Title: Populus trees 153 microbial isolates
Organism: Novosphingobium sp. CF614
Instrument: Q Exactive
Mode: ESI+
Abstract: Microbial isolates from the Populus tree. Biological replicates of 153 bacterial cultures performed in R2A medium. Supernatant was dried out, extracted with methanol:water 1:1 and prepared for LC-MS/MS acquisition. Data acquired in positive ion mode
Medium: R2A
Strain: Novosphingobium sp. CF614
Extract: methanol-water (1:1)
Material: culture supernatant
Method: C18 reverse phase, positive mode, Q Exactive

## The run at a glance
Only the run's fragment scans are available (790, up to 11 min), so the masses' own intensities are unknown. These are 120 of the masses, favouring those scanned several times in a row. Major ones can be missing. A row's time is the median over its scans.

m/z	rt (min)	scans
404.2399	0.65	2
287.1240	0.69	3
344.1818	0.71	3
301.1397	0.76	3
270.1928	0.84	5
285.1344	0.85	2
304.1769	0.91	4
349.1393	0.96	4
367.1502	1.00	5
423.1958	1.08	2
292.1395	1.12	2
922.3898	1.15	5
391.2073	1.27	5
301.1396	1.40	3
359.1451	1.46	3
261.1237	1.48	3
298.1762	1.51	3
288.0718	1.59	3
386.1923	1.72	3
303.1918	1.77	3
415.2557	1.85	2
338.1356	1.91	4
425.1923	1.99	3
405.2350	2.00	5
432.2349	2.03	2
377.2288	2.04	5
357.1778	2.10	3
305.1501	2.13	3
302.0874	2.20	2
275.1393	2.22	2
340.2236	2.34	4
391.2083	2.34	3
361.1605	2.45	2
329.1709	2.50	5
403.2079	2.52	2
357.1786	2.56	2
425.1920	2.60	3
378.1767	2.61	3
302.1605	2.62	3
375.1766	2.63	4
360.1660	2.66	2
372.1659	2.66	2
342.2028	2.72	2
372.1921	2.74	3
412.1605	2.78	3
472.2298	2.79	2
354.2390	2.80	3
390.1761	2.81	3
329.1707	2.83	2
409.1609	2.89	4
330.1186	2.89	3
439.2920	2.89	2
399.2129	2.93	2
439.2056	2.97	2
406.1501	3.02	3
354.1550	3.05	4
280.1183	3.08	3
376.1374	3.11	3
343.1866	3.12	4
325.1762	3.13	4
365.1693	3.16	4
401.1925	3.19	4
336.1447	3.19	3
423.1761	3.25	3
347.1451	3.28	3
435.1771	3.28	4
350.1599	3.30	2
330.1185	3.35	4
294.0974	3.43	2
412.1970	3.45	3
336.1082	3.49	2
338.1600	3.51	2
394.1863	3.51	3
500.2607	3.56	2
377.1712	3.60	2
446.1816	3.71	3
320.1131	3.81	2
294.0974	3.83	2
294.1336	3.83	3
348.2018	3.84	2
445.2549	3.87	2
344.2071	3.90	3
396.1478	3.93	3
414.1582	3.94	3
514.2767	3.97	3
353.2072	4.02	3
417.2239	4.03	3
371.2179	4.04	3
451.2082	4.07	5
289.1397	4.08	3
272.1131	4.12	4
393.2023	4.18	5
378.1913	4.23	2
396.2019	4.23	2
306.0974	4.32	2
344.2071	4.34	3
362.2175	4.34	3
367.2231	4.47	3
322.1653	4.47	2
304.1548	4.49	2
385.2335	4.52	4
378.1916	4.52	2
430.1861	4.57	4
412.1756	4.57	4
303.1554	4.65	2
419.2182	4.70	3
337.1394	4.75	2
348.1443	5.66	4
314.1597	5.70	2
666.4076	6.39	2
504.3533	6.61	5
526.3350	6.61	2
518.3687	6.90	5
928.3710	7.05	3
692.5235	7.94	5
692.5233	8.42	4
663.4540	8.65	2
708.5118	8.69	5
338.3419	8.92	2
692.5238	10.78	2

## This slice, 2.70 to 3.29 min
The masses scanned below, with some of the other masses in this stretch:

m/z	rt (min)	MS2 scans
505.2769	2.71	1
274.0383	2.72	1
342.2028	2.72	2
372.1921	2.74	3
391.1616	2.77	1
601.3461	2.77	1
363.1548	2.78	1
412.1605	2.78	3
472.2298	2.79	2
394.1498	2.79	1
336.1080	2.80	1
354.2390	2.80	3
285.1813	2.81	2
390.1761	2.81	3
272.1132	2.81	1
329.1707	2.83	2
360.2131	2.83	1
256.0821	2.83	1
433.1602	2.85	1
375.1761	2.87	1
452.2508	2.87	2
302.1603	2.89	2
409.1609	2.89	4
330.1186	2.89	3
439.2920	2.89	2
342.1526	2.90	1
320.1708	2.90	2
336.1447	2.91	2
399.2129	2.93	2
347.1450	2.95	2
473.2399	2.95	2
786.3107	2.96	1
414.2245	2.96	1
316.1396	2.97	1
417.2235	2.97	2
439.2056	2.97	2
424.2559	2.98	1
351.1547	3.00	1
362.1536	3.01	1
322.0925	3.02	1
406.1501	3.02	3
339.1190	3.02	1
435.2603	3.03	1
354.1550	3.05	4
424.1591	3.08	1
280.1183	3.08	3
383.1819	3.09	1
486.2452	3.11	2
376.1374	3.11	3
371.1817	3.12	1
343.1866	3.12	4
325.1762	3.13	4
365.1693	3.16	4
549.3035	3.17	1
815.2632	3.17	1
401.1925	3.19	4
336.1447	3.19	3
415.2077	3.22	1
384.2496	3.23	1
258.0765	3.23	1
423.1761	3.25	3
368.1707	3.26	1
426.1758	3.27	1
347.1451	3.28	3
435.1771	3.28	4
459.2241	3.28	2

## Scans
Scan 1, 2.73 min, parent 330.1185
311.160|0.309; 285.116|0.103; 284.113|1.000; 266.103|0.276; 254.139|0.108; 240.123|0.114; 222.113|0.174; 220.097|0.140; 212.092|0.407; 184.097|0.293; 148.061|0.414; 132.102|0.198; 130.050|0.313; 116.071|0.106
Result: Peaks explained: 284.113 C13H18NO6+, 148.061 C5H10NO4+. C14H20NO8+; most likely C14H19NO8 as [M+H]+. No structure assigned. Class: Carboxylic acids and derivatives.

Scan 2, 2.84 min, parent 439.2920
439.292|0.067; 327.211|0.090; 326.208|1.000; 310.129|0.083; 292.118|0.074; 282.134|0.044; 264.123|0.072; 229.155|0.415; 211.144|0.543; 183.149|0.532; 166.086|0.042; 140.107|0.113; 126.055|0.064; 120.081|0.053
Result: Assigned ions: 326.208 C16H28N3O4+, 229.155 C11H21N2O3+, 211.144 C11H19N2O2+, 183.149 C10H19N2O+. C22H39N4O5+; most likely C22H38N4O5 as [M+H]+. No structure assigned. Class: Polypeptides.
Ranked candidates for C22H38N4O5 [M+H]+:
- 0.09 CC(C)CC(N)C(=O)N1CCCC1C(=O)N1CCCC1C(=O)NC(CC(C)C)C(=O)O
- 0.07 CCC(C)C(N)C(=O)N1CCCC1C(=O)N1CCCC1C(=O)NC(CC(C)C)C(=O)O (in silico)
- 0.04 CCC(C)C(NC(=O)C1CCCN1C(=O)C1CCCN1C(=O)C(N)CC(C)C)C(=O)O (in silico)
- 0.04 CCC(C)C(N)C(=O)N1CCCC1C(=O)N1CCCC1C(=O)NC(C(=O)O)C(C)CC (in silico)
- 0.76 not listed

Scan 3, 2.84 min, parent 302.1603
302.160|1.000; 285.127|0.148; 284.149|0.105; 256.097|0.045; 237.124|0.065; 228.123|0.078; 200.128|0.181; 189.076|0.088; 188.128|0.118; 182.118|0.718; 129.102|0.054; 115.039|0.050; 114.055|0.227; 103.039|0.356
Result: Assigned product ions: 200.128 C10H18NO3+, 182.118 C10H16NO2+, 114.055 C5H8NO2+, 103.039 C4H7O3+. Ion formula C14H24NO6+; adduct and structure open.

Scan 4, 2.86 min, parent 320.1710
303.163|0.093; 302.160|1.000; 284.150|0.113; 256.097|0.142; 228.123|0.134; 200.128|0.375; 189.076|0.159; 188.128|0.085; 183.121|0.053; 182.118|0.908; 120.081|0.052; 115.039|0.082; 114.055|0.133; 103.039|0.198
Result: Peaks explained: 302.160 C14H24NO6+, 200.128 C10H18NO3+, 182.118 C10H16NO2+. C14H26NO7+; most likely C14H25NO7 as [M+H]+. No structure assigned. Class: Carboxylic acids and derivatives.

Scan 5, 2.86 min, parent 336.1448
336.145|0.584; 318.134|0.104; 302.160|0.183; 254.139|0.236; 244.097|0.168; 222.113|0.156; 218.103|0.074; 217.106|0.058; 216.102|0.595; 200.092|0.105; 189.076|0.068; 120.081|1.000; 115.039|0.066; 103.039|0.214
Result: Peaks explained: 254.139 C13H20NO4+, 244.097 C14H14NO3+, 222.113 C12H16NO3+, 216.102 C13H14NO2+, 120.081 C8H10N+, 103.039 C4H7O3+. Ion formula C17H22NO6+; adduct and structure open.

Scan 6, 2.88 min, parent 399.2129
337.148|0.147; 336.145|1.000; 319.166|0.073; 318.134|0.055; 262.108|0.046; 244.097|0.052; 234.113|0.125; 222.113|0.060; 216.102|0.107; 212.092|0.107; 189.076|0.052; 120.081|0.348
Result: Fragment formulas: 336.145 C17H22NO6+, 234.113 C13H16NO3+, 120.081 C8H10N+. Ion formula probably C19H31N2O7+.

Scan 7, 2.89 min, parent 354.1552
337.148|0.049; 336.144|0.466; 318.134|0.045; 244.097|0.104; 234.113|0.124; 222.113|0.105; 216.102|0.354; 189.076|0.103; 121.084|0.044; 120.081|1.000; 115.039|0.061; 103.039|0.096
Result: Assigned ions: 336.144 C17H22NO6+, 244.097 C14H14NO3+, 234.113 C13H16NO3+, 222.113 C12H16NO3+, 216.102 C13H14NO2+, 120.081 C8H10N+. C17H24NO7+; most likely C17H23NO7 as [M+H]+. No structure assigned. Class: Carboxylic acids and derivatives.

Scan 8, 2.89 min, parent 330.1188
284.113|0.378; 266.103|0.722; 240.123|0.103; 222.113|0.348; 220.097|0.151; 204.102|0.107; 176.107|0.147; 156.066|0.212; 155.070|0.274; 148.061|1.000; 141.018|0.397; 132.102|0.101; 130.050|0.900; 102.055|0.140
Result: Fragments: 284.113 C13H18NO6+, 266.103 C13H16NO5+, 222.113 C12H16NO3+, 148.061 C5H10NO4+, 141.018 C6H5O4+, 130.050 C5H8NO3+. Ion formula C14H20NO8+; adduct and structure open. Class: Carboxylic acids and derivatives.

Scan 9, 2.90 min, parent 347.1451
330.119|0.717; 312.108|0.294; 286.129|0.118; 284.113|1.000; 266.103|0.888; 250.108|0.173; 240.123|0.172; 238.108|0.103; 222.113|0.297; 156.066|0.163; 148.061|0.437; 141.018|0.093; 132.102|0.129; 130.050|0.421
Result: Appears at about the same time as scan 1, and together they fit one molecule, C14H19NO8, as [M+H]+ there and [M+NH4]+ here. So this ion is probably C14H23N2O8+.

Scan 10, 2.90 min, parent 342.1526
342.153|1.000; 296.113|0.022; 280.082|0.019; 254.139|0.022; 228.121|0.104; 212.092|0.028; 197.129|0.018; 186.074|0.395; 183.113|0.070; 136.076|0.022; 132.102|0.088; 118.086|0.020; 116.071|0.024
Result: Comes out with scan 4, and together they fit one molecule, C14H25NO7, as [M+H]+ there and [M+Na]+ here. The ion is then C14H25NNaO7+.

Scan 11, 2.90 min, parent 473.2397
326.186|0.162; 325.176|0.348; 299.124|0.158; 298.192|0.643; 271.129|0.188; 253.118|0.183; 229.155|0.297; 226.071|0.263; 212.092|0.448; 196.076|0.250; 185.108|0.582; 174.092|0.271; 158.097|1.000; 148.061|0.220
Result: Fragment formulas: 325.176 C16H25N2O5+, 298.192 C18H24N3O+, 229.155 C11H21N2O3+, 212.092 C10H14NO4+, 185.108 C12H13N2+, 158.097 C11H12N+. C24H33N4O6+; most likely C24H32N4O6 as [M+H]+. No structure assigned.

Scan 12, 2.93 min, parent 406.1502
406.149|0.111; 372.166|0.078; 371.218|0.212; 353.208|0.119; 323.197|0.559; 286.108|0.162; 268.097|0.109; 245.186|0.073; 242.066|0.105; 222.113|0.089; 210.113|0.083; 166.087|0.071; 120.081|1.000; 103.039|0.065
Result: Fragment formulas: 286.108 C16H16NO4+, 268.097 C16H14NO3+, 120.081 C8H10N+. Ion formula C20H24NO8+; adduct and structure open. Class: Carboxylic acids and derivatives.

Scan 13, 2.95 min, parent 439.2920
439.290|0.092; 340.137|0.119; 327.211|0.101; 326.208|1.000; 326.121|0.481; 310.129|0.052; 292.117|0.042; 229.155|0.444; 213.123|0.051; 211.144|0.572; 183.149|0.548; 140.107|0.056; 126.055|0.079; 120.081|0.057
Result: Fragment formulas: 326.208 C16H28N3O4+, 211.144 C11H19N2O2+, 183.149 C10H19N2O+. C22H39N4O5+; most likely C22H38N4O5 as [M+H]+. No structure assigned. Class: Polypeptides.
Ranked candidates for C22H38N4O5 [M+H]+:
- 0.09 CC(C)CC(N)C(=O)N1CCCC1C(=O)N1CCCC1C(=O)NC(CC(C)C)C(=O)O
- 0.07 CCC(C)C(N)C(=O)N1CCCC1C(=O)N1CCCC1C(=O)NC(CC(C)C)C(=O)O (in silico)
- 0.04 CCC(C)C(NC(=O)C1CCCN1C(=O)C1CCCN1C(=O)C(N)CC(C)C)C(=O)O (in silico)
- 0.04 CCC(C)C(N)C(=O)N1CCCC1C(=O)N1CCCC1C(=O)NC(C(=O)O)C(C)CC (in silico)
- 0.76 not listed

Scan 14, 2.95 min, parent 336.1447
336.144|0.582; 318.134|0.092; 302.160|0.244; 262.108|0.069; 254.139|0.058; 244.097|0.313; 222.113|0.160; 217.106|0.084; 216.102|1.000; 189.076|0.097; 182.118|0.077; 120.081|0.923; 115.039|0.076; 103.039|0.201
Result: Assigned ions: 244.097 C14H14NO3+, 216.102 C13H14NO2+, 120.081 C8H10N+. Ion formula C17H22NO6+; adduct and structure open.

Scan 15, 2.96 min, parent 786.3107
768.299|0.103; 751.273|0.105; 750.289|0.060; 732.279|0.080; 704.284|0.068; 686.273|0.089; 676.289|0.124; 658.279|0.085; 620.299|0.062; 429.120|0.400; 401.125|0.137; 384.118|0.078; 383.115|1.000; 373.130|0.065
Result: Neutral losses: H2O to 768.299, H2O + NH3 to 751.273.

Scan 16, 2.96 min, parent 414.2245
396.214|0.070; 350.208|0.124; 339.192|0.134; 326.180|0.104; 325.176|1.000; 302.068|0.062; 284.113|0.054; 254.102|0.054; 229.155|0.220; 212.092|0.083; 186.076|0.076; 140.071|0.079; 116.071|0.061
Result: Fragments: 350.208 C18H28N3O4+, 339.192 C17H27N2O5+, 325.176 C16H25N2O5+, 229.155 C11H21N2O3+. C19H32N3O7+; most likely C19H31N3O7 as [M+H]+. No structure assigned.

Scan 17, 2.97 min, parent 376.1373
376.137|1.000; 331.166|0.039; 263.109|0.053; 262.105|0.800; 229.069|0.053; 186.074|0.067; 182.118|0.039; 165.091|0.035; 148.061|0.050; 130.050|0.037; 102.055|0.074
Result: Comes out with scan 7, and together they fit one molecule, C17H23NO7, as [M+H]+ there and [M+Na]+ here. So this ion is probably C17H23NNaO7+.

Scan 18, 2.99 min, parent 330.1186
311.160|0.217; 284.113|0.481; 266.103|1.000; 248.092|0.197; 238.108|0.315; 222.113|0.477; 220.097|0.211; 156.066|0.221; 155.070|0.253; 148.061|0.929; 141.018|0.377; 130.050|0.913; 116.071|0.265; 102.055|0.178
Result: Ion formula C14H20NO8+; adduct and structure open. Class: Carboxylic acids and derivatives.

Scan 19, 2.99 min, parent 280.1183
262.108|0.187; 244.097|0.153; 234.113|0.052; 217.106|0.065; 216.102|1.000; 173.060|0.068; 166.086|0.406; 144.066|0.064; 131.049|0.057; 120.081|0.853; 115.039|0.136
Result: Peaks explained: 262.108 C14H16NO4+, 244.097 C14H14NO3+, 216.102 C13H14NO2+, 166.086 C9H12NO2+, 120.081 C8H10N+, 115.039 C5H7O3+. Ion formula C14H18NO5+; adduct and structure open. Class: Carboxylic acids and derivatives.

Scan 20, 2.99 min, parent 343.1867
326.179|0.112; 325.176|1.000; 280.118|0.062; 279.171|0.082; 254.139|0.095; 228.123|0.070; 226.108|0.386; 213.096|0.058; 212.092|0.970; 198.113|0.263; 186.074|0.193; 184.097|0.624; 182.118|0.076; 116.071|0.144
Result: Assigned ions: 325.176 C16H25N2O5+, 226.108 C11H16NO4+, 212.092 C10H14NO4+, 198.113 C10H16NO3+, 184.097 C9H14NO3+, 116.071 C5H10NO2+. C16H27N2O6+; most likely C16H26N2O6 as [M+H]+. No structure assigned.
Ranked candidates for C16H26N2O6 [M+H]+:
- 0.07 CCC(C)C(NC(=O)C1CCCN1C(=O)CCCC(=O)O)C(=O)O (in silico)
- 0.05 CC(C)CC(NC(=O)C1CCCN1C(=O)CCCC(=O)O)C(=O)O (in silico)
- 0.88 not listed

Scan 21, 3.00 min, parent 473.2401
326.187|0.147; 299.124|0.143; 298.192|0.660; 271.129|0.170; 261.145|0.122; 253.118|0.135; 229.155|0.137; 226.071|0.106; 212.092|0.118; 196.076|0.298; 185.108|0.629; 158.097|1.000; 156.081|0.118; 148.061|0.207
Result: Fragments: 298.192 C18H24N3O+, 271.129 C12H19N2O5+, 196.076 C13H10NO+, 185.108 C12H13N2+, 158.097 C11H12N+, 148.061 C5H10NO4+. C24H33N4O6+; most likely C24H32N4O6 as [M+H]+. No structure assigned.

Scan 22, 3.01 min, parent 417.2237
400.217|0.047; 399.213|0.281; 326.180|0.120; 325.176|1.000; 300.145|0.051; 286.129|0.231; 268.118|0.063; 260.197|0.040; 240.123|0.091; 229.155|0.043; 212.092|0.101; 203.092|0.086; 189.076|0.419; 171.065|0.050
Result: Fragment formulas: 399.213 C19H31N2O7+, 325.176 C16H25N2O5+, 286.129 C13H20NO6+, 240.123 C12H18NO4+, 212.092 C10H14NO4+, 189.076 C8H13O5+. C19H33N2O8+; most likely C19H32N2O8 as [M+H]+. No structure assigned. Class: Carboxylic acids and derivatives.

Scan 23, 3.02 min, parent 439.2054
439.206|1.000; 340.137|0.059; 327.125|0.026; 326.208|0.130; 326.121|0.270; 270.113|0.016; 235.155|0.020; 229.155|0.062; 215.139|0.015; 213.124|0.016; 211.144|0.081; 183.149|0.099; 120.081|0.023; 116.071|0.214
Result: Elutes with scan 22, and together they fit one molecule, C19H32N2O8, as [M+H]+ there and [M+Na]+ here. Going by this scan only: Small ions: 120.081 C8H10N+, 116.071 C5H10NO2+.

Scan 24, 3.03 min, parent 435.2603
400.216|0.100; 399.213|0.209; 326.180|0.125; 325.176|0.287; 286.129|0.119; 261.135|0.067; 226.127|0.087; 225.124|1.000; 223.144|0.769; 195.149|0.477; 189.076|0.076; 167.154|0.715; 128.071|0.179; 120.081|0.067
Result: C22H35N4O5+; most likely C22H34N4O5 as [M+H]+. No structure assigned. This scan alone may not settle the call.

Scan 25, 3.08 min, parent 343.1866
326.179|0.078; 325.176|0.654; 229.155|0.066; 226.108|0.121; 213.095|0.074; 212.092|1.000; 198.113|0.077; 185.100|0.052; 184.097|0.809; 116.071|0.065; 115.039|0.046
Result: Fragments: 325.176 C16H25N2O5+, 226.108 C11H16NO4+, 212.092 C10H14NO4+, 184.097 C9H14NO3+. C16H27N2O6+; most likely C16H26N2O6 as [M+H]+. No structure assigned.
Ranked candidates for C16H26N2O6 [M+H]+:
- 0.07 CCC(C)C(NC(=O)C1CCCN1C(=O)CCCC(=O)O)C(=O)O (in silico)
- 0.05 CC(C)CC(NC(=O)C1CCCN1C(=O)CCCC(=O)O)C(=O)O (in silico)
- 0.88 not listed

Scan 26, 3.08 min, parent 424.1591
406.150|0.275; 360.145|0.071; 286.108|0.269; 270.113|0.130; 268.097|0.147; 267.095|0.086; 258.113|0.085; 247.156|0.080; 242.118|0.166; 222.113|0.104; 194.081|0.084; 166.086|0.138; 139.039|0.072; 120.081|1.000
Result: Peaks explained: 406.150 C20H24NO8+, 286.108 C16H16NO4+, 120.081 C8H10N+. C20H26NO9+; most likely C20H25NO9 as [M+H]+. No structure assigned. Class: Carboxylic acids and derivatives.

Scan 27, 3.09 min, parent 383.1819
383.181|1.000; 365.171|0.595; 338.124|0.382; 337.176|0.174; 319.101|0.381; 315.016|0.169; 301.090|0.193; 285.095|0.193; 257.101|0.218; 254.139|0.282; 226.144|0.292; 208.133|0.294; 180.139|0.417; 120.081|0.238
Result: Neutral losses: H2O to 365.171, C2H7N to 338.124, CH2O2 to 337.176, C5H7NO3 to 254.139. Ion formula probably C18H27N2O7+. This scan alone may not settle the call.

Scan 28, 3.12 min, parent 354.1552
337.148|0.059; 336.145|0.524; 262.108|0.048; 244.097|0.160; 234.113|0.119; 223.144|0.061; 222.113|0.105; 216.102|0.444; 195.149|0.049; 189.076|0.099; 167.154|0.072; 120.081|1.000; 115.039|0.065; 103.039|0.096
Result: Fragment formulas: 336.145 C17H22NO6+, 120.081 C8H10N+. C17H24NO7+; most likely C17H23NO7 as [M+H]+. No structure assigned. Class: Carboxylic acids and derivatives.

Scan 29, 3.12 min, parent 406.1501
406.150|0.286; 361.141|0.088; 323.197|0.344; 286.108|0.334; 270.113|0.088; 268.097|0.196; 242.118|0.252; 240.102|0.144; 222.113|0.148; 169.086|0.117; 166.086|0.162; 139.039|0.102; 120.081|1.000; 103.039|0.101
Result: Assigned ions: 286.108 C16H16NO4+, 268.097 C16H14NO3+, 242.118 C15H16NO2+, 222.113 C12H16NO3+, 166.086 C9H12NO2+, 120.081 C8H10N+. Ion formula C20H24NO8+; adduct and structure open. Class: Carboxylic acids and derivatives.

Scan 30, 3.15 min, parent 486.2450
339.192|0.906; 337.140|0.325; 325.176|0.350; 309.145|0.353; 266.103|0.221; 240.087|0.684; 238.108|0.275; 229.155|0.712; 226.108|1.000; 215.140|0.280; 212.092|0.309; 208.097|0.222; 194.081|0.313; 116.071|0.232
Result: Ranked ion formulas (unconfirmed): C22H36N3O9+, score 0.78. The first would be C22H35N3O9 as [M+H]+. Assuming C22H36N3O9+: assigned product ions: 339.192 C17H27N2O5+, 325.176 C16H25N2O5+, 309.145 C15H21N2O5+, 240.087 C11H14NO5+, 229.155 C11H21N2O3+, 226.108 C11H16NO4+.

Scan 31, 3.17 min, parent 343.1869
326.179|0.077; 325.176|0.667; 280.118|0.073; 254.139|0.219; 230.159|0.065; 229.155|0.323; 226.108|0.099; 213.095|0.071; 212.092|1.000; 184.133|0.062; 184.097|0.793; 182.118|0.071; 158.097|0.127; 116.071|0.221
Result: Assigned product ions: 325.176 C16H25N2O5+, 254.139 C13H20NO4+, 229.155 C11H21N2O3+, 212.092 C10H14NO4+, 184.097 C9H14NO3+, 116.071 C5H10NO2+. C16H27N2O6+; most likely C16H26N2O6 as [M+H]+. No structure assigned.
Ranked candidates for C16H26N2O6 [M+H]+:
- 0.07 CCC(C)C(NC(=O)C1CCCN1C(=O)CCCC(=O)O)C(=O)O (in silico)
- 0.05 CC(C)CC(NC(=O)C1CCCN1C(=O)CCCC(=O)O)C(=O)O (in silico)
- 0.88 not listed

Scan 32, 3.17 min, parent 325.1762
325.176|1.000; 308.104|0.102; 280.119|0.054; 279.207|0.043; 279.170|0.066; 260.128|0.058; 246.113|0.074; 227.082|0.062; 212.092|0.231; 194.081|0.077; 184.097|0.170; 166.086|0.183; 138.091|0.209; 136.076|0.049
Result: Appears at about the same time as scan 20, and the two masses fit one molecule, C16H26N2O6, as [M+H]+ there and [M+H-H2O]+ here. So this ion is probably C16H25N2O5+.

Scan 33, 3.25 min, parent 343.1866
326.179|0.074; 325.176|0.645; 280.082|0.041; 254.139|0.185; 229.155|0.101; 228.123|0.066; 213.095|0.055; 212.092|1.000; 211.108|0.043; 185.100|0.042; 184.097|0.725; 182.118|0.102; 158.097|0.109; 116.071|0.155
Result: Peaks explained: 325.176 C16H25N2O5+, 254.139 C13H20NO4+, 212.092 C10H14NO4+, 184.097 C9H14NO3+, 158.097 C11H12N+, 116.071 C5H10NO2+. C16H27N2O6+; most likely C16H26N2O6 as [M+H]+. No structure assigned.
Ranked candidates for C16H26N2O6 [M+H]+:
- 0.07 CCC(C)C(NC(=O)C1CCCN1C(=O)CCCC(=O)O)C(=O)O (in silico)
- 0.05 CC(C)CC(NC(=O)C1CCCN1C(=O)CCCC(=O)O)C(=O)O (in silico)
- 0.88 not listed

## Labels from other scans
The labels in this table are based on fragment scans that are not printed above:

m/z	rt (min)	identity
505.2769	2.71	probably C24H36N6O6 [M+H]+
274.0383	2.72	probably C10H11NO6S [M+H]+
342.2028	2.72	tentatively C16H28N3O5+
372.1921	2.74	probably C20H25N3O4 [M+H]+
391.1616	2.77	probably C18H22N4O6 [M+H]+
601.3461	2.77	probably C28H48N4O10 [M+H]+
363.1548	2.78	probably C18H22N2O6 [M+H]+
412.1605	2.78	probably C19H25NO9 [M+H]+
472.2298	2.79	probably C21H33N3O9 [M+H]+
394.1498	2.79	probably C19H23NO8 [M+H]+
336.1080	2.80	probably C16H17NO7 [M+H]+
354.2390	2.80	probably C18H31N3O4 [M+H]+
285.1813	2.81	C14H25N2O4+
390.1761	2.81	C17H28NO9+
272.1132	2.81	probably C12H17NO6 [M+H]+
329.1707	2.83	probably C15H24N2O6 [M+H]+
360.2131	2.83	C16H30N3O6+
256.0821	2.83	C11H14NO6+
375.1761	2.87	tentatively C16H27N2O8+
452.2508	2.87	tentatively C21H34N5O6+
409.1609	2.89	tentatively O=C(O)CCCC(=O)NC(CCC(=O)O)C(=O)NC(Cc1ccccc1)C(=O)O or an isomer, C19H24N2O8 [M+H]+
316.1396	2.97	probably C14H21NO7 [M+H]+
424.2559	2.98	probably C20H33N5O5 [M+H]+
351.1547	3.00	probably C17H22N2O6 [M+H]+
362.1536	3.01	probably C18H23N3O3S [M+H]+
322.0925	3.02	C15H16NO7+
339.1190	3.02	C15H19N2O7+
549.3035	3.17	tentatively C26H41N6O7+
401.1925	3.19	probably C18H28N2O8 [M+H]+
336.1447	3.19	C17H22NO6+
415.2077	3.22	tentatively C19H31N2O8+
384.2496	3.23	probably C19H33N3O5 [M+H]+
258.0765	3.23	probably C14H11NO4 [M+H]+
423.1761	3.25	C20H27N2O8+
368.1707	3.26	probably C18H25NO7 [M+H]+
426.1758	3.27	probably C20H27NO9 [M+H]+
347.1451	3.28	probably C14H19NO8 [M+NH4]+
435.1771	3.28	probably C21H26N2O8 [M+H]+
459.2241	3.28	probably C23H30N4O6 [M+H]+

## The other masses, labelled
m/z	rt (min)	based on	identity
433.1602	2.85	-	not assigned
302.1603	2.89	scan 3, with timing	probably [M+H-H2O]+ of the molecule that gives 320.1708 (C14H25NO7)
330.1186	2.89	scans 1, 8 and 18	probably C14H19NO8 [M+H]+
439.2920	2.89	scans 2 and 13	probably C22H38N4O5 [M+H]+
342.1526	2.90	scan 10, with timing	probably [M+Na]+ of the molecule that gives 320.1708 (C14H25NO7)
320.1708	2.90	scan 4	probably C14H25NO7 [M+H]+
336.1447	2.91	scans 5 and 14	C17H22NO6+
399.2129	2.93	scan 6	tentatively C19H31N2O7+
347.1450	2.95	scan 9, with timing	probably [M+NH4]+ of the molecule that gives 330.1186 (C14H19NO8)
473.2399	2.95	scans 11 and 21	probably C24H32N4O6 [M+H]+
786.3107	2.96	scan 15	not assigned
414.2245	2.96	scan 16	probably C19H31N3O7 [M+H]+
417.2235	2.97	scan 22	probably C19H32N2O8 [M+H]+
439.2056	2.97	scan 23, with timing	probably [M+Na]+ of the molecule that gives 417.2235 (C19H32N2O8)
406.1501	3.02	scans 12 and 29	C20H24NO8+
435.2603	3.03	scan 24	probably C22H34N4O5 [M+H]+
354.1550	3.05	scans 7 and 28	probably C17H23NO7 [M+H]+
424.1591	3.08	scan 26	probably C20H25NO9 [M+H]+
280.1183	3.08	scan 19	C14H18NO5+
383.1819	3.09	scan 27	tentatively C18H27N2O7+
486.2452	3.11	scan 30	not assigned
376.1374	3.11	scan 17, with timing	probably [M+Na]+ of the molecule that gives 354.1550 (C17H23NO7)
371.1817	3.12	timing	probably [M+NH4]+ of the molecule that gives 354.1550 (C17H23NO7)
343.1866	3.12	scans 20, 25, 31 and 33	probably C16H26N2O6 [M+H]+
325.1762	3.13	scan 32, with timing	probably [M+H-H2O]+ of the molecule that gives 343.1866 (C16H26N2O6)
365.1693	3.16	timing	probably [M+Na]+ of the molecule that gives 343.1866 (C16H26N2O6)
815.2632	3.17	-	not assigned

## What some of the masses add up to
- At 2.89 min, 2 masses probably come from one molecule, C14H19NO8: 330.1186 [M+H]+ and 347.1450 [M+NH4]+.
- At 2.90 min, 3 masses probably come from one molecule, C14H25NO7: 320.1708 [M+H]+, 342.1526 [M+Na]+ and 302.1603 [M+H-H2O]+.
- At 2.97 min, 2 masses probably come from one molecule, C19H32N2O8: 417.2235 [M+H]+ and 439.2056 [M+Na]+.
- At 3.05 min, 3 masses probably come from one molecule, C17H23NO7: 354.1550 [M+H]+, 376.1374 [M+Na]+ and 371.1817 [M+NH4]+.
- At 3.12 min, 3 masses probably come from one molecule, C16H26N2O6: 343.1866 [M+H]+, 365.1693 [M+Na]+ and 325.1762 [M+H-H2O]+.